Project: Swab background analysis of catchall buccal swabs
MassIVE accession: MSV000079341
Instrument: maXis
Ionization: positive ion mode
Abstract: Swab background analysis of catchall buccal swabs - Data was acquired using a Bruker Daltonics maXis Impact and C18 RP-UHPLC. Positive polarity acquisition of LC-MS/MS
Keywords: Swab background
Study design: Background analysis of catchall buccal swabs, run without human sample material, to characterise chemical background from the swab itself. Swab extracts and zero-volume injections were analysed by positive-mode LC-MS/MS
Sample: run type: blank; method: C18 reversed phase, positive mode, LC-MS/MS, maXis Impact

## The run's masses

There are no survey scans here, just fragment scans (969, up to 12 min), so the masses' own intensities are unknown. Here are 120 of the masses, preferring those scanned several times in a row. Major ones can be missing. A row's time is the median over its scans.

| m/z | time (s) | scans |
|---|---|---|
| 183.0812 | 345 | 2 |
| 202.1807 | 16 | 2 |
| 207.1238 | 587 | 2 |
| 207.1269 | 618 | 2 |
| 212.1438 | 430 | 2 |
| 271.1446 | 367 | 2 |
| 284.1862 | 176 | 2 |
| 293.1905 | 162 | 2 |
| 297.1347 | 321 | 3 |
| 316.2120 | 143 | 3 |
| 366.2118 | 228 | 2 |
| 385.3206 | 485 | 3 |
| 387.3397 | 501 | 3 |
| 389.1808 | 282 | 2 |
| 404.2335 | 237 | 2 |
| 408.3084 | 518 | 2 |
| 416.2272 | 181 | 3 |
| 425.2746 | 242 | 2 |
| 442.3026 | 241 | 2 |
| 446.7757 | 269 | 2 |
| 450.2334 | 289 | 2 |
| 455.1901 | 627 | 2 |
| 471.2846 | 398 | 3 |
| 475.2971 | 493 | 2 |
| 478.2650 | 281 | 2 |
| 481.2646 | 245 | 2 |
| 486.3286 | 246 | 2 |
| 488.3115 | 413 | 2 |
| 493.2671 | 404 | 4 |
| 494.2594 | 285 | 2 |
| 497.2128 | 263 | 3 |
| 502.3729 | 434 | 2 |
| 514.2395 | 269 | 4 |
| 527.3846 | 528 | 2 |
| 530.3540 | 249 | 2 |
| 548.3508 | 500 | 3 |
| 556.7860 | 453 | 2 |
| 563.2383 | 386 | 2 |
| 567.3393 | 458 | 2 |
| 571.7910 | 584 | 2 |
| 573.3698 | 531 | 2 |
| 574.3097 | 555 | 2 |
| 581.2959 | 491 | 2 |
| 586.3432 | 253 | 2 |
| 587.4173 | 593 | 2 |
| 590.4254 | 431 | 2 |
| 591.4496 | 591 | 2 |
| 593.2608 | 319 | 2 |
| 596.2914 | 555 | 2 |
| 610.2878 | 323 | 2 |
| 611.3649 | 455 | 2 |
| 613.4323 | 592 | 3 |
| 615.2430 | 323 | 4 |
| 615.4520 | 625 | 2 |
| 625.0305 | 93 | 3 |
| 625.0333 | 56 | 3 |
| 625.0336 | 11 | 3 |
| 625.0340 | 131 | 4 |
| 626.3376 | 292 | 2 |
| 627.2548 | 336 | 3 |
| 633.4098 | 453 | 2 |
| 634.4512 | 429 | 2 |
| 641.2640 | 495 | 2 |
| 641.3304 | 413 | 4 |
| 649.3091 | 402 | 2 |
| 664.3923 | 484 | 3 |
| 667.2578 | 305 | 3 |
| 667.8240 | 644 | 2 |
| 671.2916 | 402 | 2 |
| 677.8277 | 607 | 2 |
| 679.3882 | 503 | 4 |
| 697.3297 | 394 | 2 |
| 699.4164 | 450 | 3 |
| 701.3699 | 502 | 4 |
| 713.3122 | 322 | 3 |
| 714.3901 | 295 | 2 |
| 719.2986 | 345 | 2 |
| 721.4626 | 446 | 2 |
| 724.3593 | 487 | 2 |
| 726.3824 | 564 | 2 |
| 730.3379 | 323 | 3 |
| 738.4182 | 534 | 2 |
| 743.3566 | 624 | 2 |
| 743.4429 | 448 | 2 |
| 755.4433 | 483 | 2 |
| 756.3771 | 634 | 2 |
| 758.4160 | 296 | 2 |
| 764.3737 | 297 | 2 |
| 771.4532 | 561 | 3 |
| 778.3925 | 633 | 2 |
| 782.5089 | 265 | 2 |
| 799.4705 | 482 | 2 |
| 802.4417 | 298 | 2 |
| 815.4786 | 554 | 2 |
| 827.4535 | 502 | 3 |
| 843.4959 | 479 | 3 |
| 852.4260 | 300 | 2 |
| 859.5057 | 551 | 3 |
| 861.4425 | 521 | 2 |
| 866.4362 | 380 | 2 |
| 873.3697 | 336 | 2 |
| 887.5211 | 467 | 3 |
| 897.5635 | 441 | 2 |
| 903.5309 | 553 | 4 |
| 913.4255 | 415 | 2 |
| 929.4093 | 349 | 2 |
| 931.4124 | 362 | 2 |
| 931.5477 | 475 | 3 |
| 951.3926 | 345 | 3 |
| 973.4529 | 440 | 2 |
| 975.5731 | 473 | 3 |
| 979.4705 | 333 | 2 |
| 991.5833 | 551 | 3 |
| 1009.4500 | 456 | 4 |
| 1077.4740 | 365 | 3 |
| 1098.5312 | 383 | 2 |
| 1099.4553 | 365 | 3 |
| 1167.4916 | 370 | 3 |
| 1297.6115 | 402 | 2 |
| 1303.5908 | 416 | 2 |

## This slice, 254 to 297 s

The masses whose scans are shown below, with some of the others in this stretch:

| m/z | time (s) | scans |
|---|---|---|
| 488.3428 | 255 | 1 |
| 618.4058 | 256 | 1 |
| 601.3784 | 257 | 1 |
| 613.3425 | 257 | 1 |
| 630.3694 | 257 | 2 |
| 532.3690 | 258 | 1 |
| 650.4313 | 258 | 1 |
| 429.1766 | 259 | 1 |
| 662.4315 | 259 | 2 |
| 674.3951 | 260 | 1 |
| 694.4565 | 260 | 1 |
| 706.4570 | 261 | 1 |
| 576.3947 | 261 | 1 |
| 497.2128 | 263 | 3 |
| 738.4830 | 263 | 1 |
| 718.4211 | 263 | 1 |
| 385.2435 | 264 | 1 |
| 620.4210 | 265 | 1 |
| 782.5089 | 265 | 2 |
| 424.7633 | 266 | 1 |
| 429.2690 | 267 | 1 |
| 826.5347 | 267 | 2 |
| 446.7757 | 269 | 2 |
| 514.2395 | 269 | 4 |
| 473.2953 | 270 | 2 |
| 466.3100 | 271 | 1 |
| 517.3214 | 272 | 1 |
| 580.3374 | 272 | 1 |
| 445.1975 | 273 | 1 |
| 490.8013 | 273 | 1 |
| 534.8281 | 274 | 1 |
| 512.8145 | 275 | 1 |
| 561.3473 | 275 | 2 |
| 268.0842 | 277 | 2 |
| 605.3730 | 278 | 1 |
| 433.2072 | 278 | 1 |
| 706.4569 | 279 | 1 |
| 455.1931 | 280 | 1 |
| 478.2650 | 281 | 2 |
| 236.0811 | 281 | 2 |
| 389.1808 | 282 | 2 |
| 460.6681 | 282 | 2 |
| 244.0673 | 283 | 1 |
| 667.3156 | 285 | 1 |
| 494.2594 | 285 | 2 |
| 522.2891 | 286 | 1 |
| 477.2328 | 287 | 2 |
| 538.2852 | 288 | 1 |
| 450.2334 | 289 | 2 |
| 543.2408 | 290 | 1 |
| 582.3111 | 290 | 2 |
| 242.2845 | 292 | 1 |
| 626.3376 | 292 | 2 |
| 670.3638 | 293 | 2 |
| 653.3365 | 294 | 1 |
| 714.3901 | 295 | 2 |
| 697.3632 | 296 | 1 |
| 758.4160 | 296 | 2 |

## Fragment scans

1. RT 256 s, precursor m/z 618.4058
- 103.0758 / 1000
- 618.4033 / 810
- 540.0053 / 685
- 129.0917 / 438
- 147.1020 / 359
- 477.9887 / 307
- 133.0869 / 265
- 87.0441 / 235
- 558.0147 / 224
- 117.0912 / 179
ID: Likely formula C28H56O13 ([M+NH4]+, ion C28H60NO13+). (p = 0.98).
Possible structures for C28H56O13 [M+NH4]+ (probability):
  C=CCOCCOCCOCCOCCOCCOCCOCCOCCOCCOCCOCCOCCOC (25%)
  other (75%)
Annotated peaks:
  m/z 618.4033 C28H60NO13+ precursor
  m/z 147.1020 C7H15O3+
  m/z 133.0869 C6H13O3+
  m/z 129.0917 C7H13O2+
  m/z 117.0912 C6H13O2+
  m/z 103.0758 C5H11O2+
  m/z 87.0441 C4H7O2+

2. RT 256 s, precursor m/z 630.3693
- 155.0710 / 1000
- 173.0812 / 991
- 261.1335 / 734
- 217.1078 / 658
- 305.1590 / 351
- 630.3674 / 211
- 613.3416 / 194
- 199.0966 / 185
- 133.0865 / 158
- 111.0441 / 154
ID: Likely formula C28H52O14 ([M+NH4]+, ion C28H56NO14+). (p = 0.90).
Annotated peaks:
  m/z 630.3674 C28H56NO14+ precursor
  m/z 613.3416 C28H53O14+ loss of NH3
  m/z 305.1590 C14H25O7+
  m/z 261.1335 C12H21O6+
  m/z 217.1078 C10H17O5+
  m/z 199.0966 C10H15O4+
  m/z 173.0812 C8H13O4+
  m/z 155.0710 C8H11O3+
  m/z 133.0865 C6H13O3+
  m/z 111.0441 C6H7O2+

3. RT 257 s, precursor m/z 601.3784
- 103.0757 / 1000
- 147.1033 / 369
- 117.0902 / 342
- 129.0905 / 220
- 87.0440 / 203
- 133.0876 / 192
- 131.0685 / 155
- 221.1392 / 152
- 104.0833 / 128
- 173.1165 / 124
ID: Elutes with scan 1, and the two masses fit one molecule, C28H56O13, as [M+NH4]+ there and [M+H]+ here. That would make the ion C28H57O13+.
Annotated peaks:
  m/z 221.1392 C10H21O5+
  m/z 173.1165 C9H17O3+
  m/z 147.1033 C7H15O3+
  m/z 133.0876 C6H13O3+
  m/z 129.0905 C7H13O2+
  m/z 117.0902 C6H13O2+
  m/z 103.0757 C5H11O2+
  m/z 87.0440 C4H7O2+

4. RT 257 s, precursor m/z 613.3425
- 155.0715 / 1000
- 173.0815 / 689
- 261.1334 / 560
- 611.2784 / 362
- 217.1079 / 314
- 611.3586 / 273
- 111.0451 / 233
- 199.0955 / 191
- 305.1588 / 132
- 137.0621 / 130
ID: Comes out with scan 2, and the two masses fit one molecule, C28H52O14, as [M+NH4]+ there and [M+H]+ here. So this ion is probably C28H53O14+.
Annotated peaks:
  m/z 305.1588 C14H25O7+
  m/z 261.1334 C12H21O6+
  m/z 217.1079 C10H17O5+
  m/z 199.0955 C10H15O4+
  m/z 173.0815 C8H13O4+
  m/z 155.0715 C8H11O3+
  m/z 111.0451 C6H7O2+

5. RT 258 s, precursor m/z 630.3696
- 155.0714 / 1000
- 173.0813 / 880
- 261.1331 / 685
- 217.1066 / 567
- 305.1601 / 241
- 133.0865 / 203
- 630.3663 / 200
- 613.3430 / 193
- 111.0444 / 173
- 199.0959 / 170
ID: Likely formula C28H52O14 ([M+NH4]+, ion C28H56NO14+). (p = 0.90).
Annotated peaks:
  m/z 630.3663 C28H56NO14+ precursor
  m/z 613.3430 C28H53O14+ loss of NH3
  m/z 305.1601 C14H25O7+
  m/z 261.1331 C12H21O6+
  m/z 217.1066 C10H17O5+
  m/z 199.0959 C10H15O4+
  m/z 173.0813 C8H13O4+
  m/z 155.0714 C8H11O3+
  m/z 133.0865 C6H13O3+
  m/z 111.0444 C6H7O2+

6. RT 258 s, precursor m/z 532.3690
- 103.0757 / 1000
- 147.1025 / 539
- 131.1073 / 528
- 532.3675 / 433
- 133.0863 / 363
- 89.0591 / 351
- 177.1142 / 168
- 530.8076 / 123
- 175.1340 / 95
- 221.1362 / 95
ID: Likely formula C24H50O11 ([M+NH4]+, ion C24H54NO11+). (p = 0.92). Likely class: Organooxygen compounds.
Annotated peaks:
  m/z 532.3675 C24H54NO11+ precursor
  m/z 221.1362 C10H21O5+
  m/z 177.1142 C8H17O4+
  m/z 175.1340 C9H19O3+
  m/z 147.1025 C7H15O3+
  m/z 133.0863 C6H13O3+
  m/z 131.1073 C7H15O2+
  m/z 103.0757 C5H11O2+
  m/z 89.0591 C4H9O2+

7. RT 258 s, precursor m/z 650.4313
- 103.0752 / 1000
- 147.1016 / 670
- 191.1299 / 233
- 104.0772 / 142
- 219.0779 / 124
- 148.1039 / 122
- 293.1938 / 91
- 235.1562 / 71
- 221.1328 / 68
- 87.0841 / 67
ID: Likely formula C29H60O14 ([M+NH4]+, ion C29H64NO14+). (p = 0.78). Likely class: Organooxygen compounds. A better scan would help confirm this.
Possible structures for C29H60O14 [M+NH4]+ (probability):
  CCOCCOCCOCCOCCOCCOCCOCCOCCOCCOCCOCCOCCOCCOC (17%)
  other (83%)
Annotated peaks:
  m/z 235.1562 C11H23O5+
  m/z 221.1328 C17H17+
  m/z 191.1299 C9H19O4+
  m/z 147.1016 C7H15O3+
  m/z 103.0752 C5H11O2+

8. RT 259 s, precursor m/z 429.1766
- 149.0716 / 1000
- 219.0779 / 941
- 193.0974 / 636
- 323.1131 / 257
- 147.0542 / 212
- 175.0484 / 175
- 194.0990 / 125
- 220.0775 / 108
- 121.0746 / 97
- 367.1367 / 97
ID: Ion formula probably C21H25N4O6+. (p = 0.56).
Possible structures for C21H24N4O6 [M+H]+ (probability):
  Cc1ccc(NC(=O)Nc2ccc(C)c(NC(=O)OCCOCCO)c2)cc1N=C=O (in silico) (14%)
  other (86%)
Annotated peaks:
  m/z 367.1367 C19H19N4O4+ loss of C2H6O2
  m/z 323.1131 C17H15N4O3+
  m/z 220.0775 C15H10NO+
  m/z 219.0779 C11H11N2O3+
  m/z 193.0974 C10H13N2O2+
  m/z 149.0716 C8H9N2O+
  m/z 147.0542 C8H7N2O+
  m/z 121.0746 C7H9N2+

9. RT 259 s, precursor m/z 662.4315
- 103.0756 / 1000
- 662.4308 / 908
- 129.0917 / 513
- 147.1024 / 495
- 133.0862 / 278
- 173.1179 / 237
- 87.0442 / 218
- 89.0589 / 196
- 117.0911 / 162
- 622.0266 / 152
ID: Likely formula C30H60O14 ([M+NH4]+, ion C30H64NO14+). (p = 0.93).
Annotated peaks:
  m/z 662.4308 C30H64NO14+ precursor
  m/z 173.1179 C9H17O3+
  m/z 147.1024 C7H15O3+
  m/z 133.0862 C6H13O3+
  m/z 129.0917 C7H13O2+
  m/z 117.0911 C6H13O2+
  m/z 103.0756 C5H11O2+
  m/z 89.0589 C4H9O2+
  m/z 87.0442 C4H7O2+

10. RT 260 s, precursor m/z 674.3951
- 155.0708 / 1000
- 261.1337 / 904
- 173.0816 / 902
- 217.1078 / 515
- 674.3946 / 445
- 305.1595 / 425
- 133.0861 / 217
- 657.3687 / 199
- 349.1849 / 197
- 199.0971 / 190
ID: Likely formula C30H56O15 ([M+NH4]+, ion C30H60NO15+). (p = 0.90).
Annotated peaks:
  m/z 674.3946 C30H60NO15+ precursor
  m/z 657.3687 C30H57O15+ loss of NH3
  m/z 349.1849 C16H29O8+
  m/z 305.1595 C14H25O7+
  m/z 261.1337 C12H21O6+
  m/z 217.1078 C10H17O5+
  m/z 199.0971 C10H15O4+
  m/z 173.0816 C8H13O4+
  m/z 155.0708 C8H11O3+
  m/z 133.0861 C6H13O3+

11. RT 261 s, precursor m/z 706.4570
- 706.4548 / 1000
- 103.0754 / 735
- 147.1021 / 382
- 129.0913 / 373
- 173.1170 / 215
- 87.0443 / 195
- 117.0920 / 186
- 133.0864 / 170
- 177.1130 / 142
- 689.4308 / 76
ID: Ion formula probably C32H68NO15+. (p = 0.78).
Annotated peaks:
  m/z 706.4548 C32H68NO15+ precursor
  m/z 689.4308 C32H65O15+ loss of NH3
  m/z 177.1130 C8H17O4+
  m/z 173.1170 C9H17O3+
  m/z 147.1021 C7H15O3+
  m/z 133.0864 C6H13O3+
  m/z 129.0913 C7H13O2+
  m/z 117.0920 C6H13O2+
  m/z 103.0754 C5H11O2+
  m/z 87.0443 C4H7O2+

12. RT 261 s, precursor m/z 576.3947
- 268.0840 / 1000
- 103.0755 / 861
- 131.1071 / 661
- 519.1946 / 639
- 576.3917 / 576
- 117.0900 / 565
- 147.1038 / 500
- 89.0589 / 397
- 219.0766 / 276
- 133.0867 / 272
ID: By mass alone: 89.0589 C4H9O2+.

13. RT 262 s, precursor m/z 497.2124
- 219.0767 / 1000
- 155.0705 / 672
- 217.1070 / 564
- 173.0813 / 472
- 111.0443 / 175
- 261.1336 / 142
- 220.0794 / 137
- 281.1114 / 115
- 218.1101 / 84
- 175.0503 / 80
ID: Probably not a sample metabolite as such: magnesium adduct ion, MgC17H37N4O9S+. (p = 0.82)

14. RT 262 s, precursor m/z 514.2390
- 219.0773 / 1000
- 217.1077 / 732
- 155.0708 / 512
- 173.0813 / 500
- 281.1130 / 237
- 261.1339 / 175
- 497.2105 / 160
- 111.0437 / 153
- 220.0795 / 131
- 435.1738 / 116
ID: Ion formula probably C23H36N3O10+. (p = 0.53).
Annotated peaks:
  m/z 497.2105 C23H33N2O10+ loss of NH3
  m/z 435.1738 C21H27N2O8+
  m/z 281.1130 C13H17N2O5+
  m/z 261.1339 C12H21O6+
  m/z 219.0773 C11H11N2O3+
  m/z 217.1077 C10H17O5+
  m/z 173.0813 C8H13O4+
  m/z 155.0708 C8H11O3+
  m/z 111.0437 C6H7O2+

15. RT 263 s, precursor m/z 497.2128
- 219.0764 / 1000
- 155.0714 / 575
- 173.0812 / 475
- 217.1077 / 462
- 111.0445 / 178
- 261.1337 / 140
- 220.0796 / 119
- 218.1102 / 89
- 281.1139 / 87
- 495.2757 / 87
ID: Probably not a sample metabolite as such: magnesium adduct ion, MgC17H37N4O9S+. (p = 0.82)

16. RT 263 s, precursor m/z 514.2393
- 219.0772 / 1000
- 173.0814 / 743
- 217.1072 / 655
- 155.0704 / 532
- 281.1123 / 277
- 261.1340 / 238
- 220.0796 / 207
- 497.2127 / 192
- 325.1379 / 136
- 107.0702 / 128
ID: Ion formula probably C23H36N3O10+. (p = 0.53).
Annotated peaks:
  m/z 497.2127 C23H33N2O10+ loss of NH3
  m/z 325.1379 C15H21N2O6+
  m/z 281.1123 C13H17N2O5+
  m/z 261.1340 C12H21O6+
  m/z 219.0772 C11H11N2O3+
  m/z 217.1072 C10H17O5+
  m/z 173.0814 C8H13O4+
  m/z 155.0704 C8H11O3+
  m/z 107.0702 C4H11O3+

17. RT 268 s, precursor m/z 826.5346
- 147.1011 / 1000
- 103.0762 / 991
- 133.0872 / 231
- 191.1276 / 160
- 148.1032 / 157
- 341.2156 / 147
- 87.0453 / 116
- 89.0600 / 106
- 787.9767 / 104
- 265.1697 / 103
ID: By mass alone: 89.0600 C4H9O2+, 87.0453 C4H7O2+.

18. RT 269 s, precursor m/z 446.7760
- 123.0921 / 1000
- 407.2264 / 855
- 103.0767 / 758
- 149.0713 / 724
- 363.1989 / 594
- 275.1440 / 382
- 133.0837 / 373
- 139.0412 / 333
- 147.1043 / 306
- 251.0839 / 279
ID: Unknown.

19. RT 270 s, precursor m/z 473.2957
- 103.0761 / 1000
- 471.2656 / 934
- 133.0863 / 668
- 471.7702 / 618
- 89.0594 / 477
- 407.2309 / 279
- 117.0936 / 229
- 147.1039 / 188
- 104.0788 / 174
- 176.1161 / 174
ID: Tentatively COCCOCCOCCOCCOCCOCCOCCOCCOCCOCCO (C21H44O11, [M+H]+). Some main peaks are unassigned, so the spectrum may be mixed.

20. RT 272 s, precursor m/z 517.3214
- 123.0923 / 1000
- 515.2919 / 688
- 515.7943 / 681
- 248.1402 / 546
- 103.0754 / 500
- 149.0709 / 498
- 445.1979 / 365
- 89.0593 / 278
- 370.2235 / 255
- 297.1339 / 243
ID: By mass alone: 123.0923 C7H11N2+, 89.0593 C4H9O2+.

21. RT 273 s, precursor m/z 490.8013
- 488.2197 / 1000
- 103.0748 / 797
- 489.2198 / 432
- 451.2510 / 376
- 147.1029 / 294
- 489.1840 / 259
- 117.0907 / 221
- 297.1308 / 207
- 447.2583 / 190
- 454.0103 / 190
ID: Unassigned.

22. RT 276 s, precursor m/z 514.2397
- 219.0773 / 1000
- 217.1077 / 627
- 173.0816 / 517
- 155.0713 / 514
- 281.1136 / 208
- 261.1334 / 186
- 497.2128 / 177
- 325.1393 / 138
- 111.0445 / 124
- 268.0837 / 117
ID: Ion formula probably C23H36N3O10+. (p = 0.53).
Annotated peaks:
  m/z 497.2128 C23H33N2O10+ loss of NH3
  m/z 325.1393 C15H21N2O6+
  m/z 281.1136 C13H17N2O5+
  m/z 268.0837 C12H14NO6+
  m/z 261.1334 C12H21O6+
  m/z 219.0773 C11H11N2O3+
  m/z 217.1077 C10H17O5+
  m/z 173.0816 C8H13O4+
  m/z 155.0713 C8H11O3+
  m/z 111.0445 C6H7O2+

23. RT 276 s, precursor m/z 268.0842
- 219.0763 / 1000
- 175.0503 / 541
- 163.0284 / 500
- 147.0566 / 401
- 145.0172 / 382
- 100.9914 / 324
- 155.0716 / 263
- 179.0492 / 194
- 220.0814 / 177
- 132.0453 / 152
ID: Probably not a sample metabolite as such: calcium adduct ion, CaC11H18NO4+. (p = 0.63)

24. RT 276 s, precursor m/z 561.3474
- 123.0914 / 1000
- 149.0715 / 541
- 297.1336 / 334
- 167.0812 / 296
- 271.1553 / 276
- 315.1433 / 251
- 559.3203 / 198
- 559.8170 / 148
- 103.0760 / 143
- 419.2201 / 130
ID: Ion formula probably C25H53O13+. A better scan would help confirm this. Some main peaks are unassigned, so the spectrum may be mixed.

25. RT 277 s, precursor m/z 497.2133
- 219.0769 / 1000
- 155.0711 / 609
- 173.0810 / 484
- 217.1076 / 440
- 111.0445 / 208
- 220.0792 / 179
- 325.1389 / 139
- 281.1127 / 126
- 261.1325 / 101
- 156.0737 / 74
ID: Probably not a sample metabolite as such: magnesium adduct ion, MgC17H37N4O9S+. (p = 0.82)

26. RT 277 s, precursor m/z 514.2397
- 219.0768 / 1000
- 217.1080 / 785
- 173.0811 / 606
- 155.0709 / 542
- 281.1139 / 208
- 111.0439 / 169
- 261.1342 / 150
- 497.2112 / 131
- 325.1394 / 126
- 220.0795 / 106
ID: Ion formula probably C23H36N3O10+. (p = 0.53).
Annotated peaks:
  m/z 497.2112 C23H33N2O10+ loss of NH3
  m/z 325.1394 C15H21N2O6+
  m/z 281.1139 C13H17N2O5+
  m/z 261.1342 C12H21O6+
  m/z 219.0768 C11H11N2O3+
  m/z 217.1080 C10H17O5+
  m/z 173.0811 C8H13O4+
  m/z 155.0709 C8H11O3+
  m/z 111.0439 C6H7O2+

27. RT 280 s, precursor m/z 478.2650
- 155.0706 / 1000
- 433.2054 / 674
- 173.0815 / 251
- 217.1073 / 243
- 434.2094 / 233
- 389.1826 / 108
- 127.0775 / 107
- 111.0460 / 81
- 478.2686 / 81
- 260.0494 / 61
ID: Losses from the precursor: C2H7N to 433.2054. By mass alone: 111.0460 C6H7O2+.

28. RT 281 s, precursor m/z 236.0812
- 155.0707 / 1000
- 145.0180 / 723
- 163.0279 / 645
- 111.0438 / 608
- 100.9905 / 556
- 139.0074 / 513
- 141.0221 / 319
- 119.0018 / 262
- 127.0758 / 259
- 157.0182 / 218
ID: Losses from the precursor: C3H9NO2 to 145.0180.

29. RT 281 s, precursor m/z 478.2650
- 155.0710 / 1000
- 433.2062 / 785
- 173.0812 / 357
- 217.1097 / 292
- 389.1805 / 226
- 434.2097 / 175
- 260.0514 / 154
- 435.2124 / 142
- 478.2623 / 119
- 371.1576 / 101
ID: Losses from the precursor: C2H7N to 433.2062.

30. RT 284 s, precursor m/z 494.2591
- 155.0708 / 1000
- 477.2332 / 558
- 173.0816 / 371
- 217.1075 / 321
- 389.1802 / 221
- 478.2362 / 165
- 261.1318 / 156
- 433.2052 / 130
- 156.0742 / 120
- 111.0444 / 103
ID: Likely formula C22H36O11 ([M+NH4]+, ion C22H40NO11+). (p = 0.99).
Annotated peaks:
  m/z 477.2332 C22H37O11+ loss of NH3
  m/z 433.2052 C20H33O10+ loss of C2H7NO
  m/z 389.1802 C18H29O9+
  m/z 261.1318 C12H21O6+
  m/z 217.1075 C10H17O5+
  m/z 173.0816 C8H13O4+
  m/z 155.0708 C8H11O3+
  m/z 111.0444 C6H7O2+

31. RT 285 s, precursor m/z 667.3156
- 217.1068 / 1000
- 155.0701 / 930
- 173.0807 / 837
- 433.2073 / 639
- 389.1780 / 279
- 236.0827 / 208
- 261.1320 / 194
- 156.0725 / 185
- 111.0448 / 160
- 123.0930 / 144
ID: Likely formula C30H50O16 ([M+H]+, ion C30H51O16+). (p = 0.93). Likely class: Carboxylic acids and derivatives.
Annotated peaks:
  m/z 433.2073 C20H33O10+
  m/z 389.1780 C18H29O9+
  m/z 261.1320 C12H21O6+
  m/z 217.1068 C10H17O5+
  m/z 173.0807 C8H13O4+
  m/z 155.0701 C8H11O3+
  m/z 111.0448 C6H7O2+

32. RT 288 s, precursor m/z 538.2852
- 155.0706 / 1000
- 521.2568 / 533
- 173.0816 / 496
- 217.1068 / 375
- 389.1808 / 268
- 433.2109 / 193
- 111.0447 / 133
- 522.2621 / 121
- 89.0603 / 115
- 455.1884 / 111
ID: Likely formula C24H40O12 ([M+NH4]+, ion C24H44NO12+). (p = 0.83). Likely class: Carboxylic acids and derivatives. A better scan would help confirm this.
Annotated peaks:
  m/z 521.2568 C24H41O12+ loss of NH3
  m/z 389.1808 C18H29O9+
  m/z 217.1068 C10H17O5+
  m/z 173.0816 C8H13O4+
  m/z 155.0706 C8H11O3+
  m/z 111.0447 C6H7O2+
  m/z 89.0603 C4H9O2+

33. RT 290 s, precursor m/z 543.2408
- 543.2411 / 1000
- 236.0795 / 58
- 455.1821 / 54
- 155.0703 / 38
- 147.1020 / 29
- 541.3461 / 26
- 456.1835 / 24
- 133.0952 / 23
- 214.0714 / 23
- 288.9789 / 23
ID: Elutes with scan 32, and together they fit one molecule, C24H40O12, as [M+NH4]+ there and [M+Na]+ here. That would make the ion C24H40NaO12+.

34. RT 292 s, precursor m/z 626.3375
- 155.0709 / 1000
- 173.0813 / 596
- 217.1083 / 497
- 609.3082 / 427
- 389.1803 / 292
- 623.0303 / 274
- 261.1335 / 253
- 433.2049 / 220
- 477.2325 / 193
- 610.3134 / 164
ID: Likely formula C28H48O14 ([M+NH4]+, ion C28H52NO14+). (p = 0.91). Likely class: Carboxylic acids and derivatives.
Annotated peaks:
  m/z 609.3082 C28H49O14+ loss of NH3
  m/z 477.2325 C22H37O11+
  m/z 433.2049 C20H33O10+
  m/z 389.1803 C18H29O9+
  m/z 261.1335 C12H21O6+
  m/z 217.1083 C10H17O5+
  m/z 173.0813 C8H13O4+
  m/z 155.0709 C8H11O3+

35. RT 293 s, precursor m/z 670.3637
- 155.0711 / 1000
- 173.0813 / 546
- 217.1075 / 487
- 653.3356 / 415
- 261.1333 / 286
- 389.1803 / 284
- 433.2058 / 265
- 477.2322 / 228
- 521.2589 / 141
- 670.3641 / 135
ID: Likely formula C30H52O15 ([M+NH4]+, ion C30H56NO15+). (p = 0.92). Likely class: Carboxylic acids and derivatives.
Annotated peaks:
  m/z 670.3641 C30H56NO15+ precursor
  m/z 653.3356 C30H53O15+ loss of NH3
  m/z 521.2589 C24H41O12+
  m/z 477.2322 C22H37O11+
  m/z 433.2058 C20H33O10+
  m/z 389.1803 C18H29O9+
  m/z 261.1333 C12H21O6+
  m/z 217.1075 C10H17O5+
  m/z 173.0813 C8H13O4+
  m/z 155.0711 C8H11O3+

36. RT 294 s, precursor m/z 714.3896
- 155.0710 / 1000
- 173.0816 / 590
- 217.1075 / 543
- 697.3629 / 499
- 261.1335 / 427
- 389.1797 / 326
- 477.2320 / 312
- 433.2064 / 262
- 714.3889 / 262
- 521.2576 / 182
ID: Likely formula C32H56O16 ([M+NH4]+, ion C32H60NO16+). (p = 0.88).
Annotated peaks:
  m/z 714.3889 C32H60NO16+ precursor
  m/z 697.3629 C32H57O16+ loss of NH3
  m/z 521.2576 C24H41O12+
  m/z 477.2320 C22H37O11+
  m/z 433.2064 C20H33O10+
  m/z 261.1335 C12H21O6+
  m/z 217.1075 C10H17O5+
  m/z 173.0816 C8H13O4+
  m/z 155.0710 C8H11O3+

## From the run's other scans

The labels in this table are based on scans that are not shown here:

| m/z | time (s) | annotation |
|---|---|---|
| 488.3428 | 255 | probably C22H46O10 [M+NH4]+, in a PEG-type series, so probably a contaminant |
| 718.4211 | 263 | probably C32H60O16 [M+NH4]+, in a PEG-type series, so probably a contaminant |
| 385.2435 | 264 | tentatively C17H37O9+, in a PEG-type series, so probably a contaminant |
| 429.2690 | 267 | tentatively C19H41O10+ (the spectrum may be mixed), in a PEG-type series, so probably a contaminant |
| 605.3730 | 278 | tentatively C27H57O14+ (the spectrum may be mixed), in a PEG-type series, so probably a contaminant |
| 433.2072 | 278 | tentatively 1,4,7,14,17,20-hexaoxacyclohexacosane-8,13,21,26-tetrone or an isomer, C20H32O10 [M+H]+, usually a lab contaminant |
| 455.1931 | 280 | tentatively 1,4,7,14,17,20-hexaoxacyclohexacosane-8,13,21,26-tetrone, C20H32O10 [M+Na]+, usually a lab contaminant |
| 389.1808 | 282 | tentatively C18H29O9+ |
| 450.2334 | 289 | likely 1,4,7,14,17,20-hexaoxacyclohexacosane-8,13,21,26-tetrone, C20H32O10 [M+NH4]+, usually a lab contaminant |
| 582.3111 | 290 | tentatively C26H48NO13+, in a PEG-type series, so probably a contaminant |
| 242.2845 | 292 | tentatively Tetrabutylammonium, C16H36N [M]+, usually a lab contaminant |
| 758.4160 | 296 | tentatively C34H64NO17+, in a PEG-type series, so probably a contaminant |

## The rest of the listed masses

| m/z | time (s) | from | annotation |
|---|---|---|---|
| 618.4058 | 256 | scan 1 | probably C28H56O13 [M+NH4]+, in a PEG-type series, so probably a contaminant |
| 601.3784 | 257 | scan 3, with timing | probably [M+H]+ of the molecule that gives 618.4058 (C28H56O13), in a PEG-type series, so probably a contaminant |
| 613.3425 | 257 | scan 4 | probably C28H52O14 [M+H]+, in a PEG-type series, so probably a contaminant |
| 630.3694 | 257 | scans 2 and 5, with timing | probably [M+NH4]+ of the molecule that gives 613.3425 (C28H52O14), in a PEG-type series, so probably a contaminant |
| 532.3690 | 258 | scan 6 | probably C24H50O11 [M+NH4]+, in a PEG-type series, so probably a contaminant |
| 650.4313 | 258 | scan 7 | probably C29H60O14 [M+NH4]+, in a PEG-type series, so probably a contaminant |
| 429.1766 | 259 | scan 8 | tentatively C21H25N4O6+ |
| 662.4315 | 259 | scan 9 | probably C30H60O14 [M+NH4]+, in a PEG-type series, so probably a contaminant |
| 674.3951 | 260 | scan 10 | probably C30H56O15 [M+NH4]+, in a PEG-type series, so probably a contaminant |
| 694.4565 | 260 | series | probably an ethoxylated polymer, one of a series 44.026 Da apart in neutral mass |
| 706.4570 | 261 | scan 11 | tentatively C32H68NO15+, in a PEG-type series, so probably a contaminant |
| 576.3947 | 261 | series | probably an ethoxylated polymer, one of a series 44.026 Da apart in neutral mass |
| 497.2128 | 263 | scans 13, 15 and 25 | probably a magnesium adduct ion |
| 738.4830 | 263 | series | probably an ethoxylated polymer, one of a series 44.026 Da apart in neutral mass |
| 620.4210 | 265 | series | probably an ethoxylated polymer, one of a series 44.026 Da apart in neutral mass |
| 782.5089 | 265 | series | probably an ethoxylated polymer, one of a series 44.026 Da apart in neutral mass |
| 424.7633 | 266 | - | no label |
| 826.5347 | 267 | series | probably an ethoxylated polymer, one of a series 44.026 Da apart in neutral mass |
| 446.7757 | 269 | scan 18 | no label |
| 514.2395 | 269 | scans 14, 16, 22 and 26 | tentatively C23H36N3O10+ |
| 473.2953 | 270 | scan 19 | tentatively COCCOCCOCCOCCOCCOCCOCCOCCOCCOCCO, C21H44O11 [M+H]+ (the spectrum may be mixed), usually a lab contaminant |
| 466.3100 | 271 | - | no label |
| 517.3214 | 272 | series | probably an ethoxylated polymer, one of a series 44.026 Da apart in neutral mass |
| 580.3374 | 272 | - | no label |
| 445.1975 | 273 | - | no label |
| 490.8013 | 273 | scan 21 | no label |
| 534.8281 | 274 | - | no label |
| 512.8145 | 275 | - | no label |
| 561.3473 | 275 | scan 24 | tentatively C25H53O13+ (the spectrum may be mixed), in a PEG-type series, so probably a contaminant |
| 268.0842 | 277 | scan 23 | probably a calcium adduct ion |
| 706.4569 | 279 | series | probably an ethoxylated polymer, one of a series 44.026 Da apart in neutral mass |
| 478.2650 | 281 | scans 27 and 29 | no label |
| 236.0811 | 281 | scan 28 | no label |
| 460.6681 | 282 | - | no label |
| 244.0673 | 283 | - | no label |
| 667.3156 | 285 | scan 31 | probably C30H50O16 [M+H]+ |
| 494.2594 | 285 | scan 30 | probably C22H36O11 [M+NH4]+, in a PEG-type series, so probably a contaminant |
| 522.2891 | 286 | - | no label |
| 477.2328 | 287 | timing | probably [M+H]+ of the molecule that gives 494.2594 (C22H36O11), in a PEG-type series, so probably a contaminant |
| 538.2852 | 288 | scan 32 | probably C24H40O12 [M+NH4]+, in a PEG-type series, so probably a contaminant |
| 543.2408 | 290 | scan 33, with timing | probably [M+Na]+ of the molecule that gives 538.2852 (C24H40O12), in a PEG-type series, so probably a contaminant |
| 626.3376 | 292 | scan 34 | probably C28H48O14 [M+NH4]+, in a PEG-type series, so probably a contaminant |
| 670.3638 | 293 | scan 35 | probably C30H52O15 [M+NH4]+, in a PEG-type series, so probably a contaminant |
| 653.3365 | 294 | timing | probably [M+H]+ of the molecule that gives 670.3638 (C30H52O15), in a PEG-type series, so probably a contaminant |
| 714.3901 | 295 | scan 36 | probably C32H56O16 [M+NH4]+, in a PEG-type series, so probably a contaminant |
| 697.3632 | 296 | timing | probably [M+H]+ of the molecule that gives 714.3901 (C32H56O16), in a PEG-type series, so probably a contaminant |

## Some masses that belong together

- At 256 s, 2 masses probably come from one molecule, C28H56O13, in a PEG-type series, so probably a contaminant: 618.4058 [M+NH4]+ and 601.3784 [M+H]+.
- At 257 s, 2 masses probably come from one molecule, C28H52O14, in a PEG-type series, so probably a contaminant: 613.3425 [M+H]+ and 630.3694 [M+NH4]+.
- At 285 s, 2 masses probably come from one molecule, C22H36O11, in a PEG-type series, so probably a contaminant: 494.2594 [M+NH4]+ and 477.2328 [M+H]+.
- At 288 s, 2 masses probably come from one molecule, C24H40O12, in a PEG-type series, so probably a contaminant: 538.2852 [M+NH4]+ and 543.2408 [M+Na]+.
- At 293 s, 2 masses probably come from one molecule, C30H52O15, in a PEG-type series, so probably a contaminant: 670.3638 [M+NH4]+ and 653.3365 [M+H]+.
- At 295 s, 2 masses probably come from one molecule, C32H56O16, in a PEG-type series, so probably a contaminant: 714.3901 [M+NH4]+ and 697.3632 [M+H]+.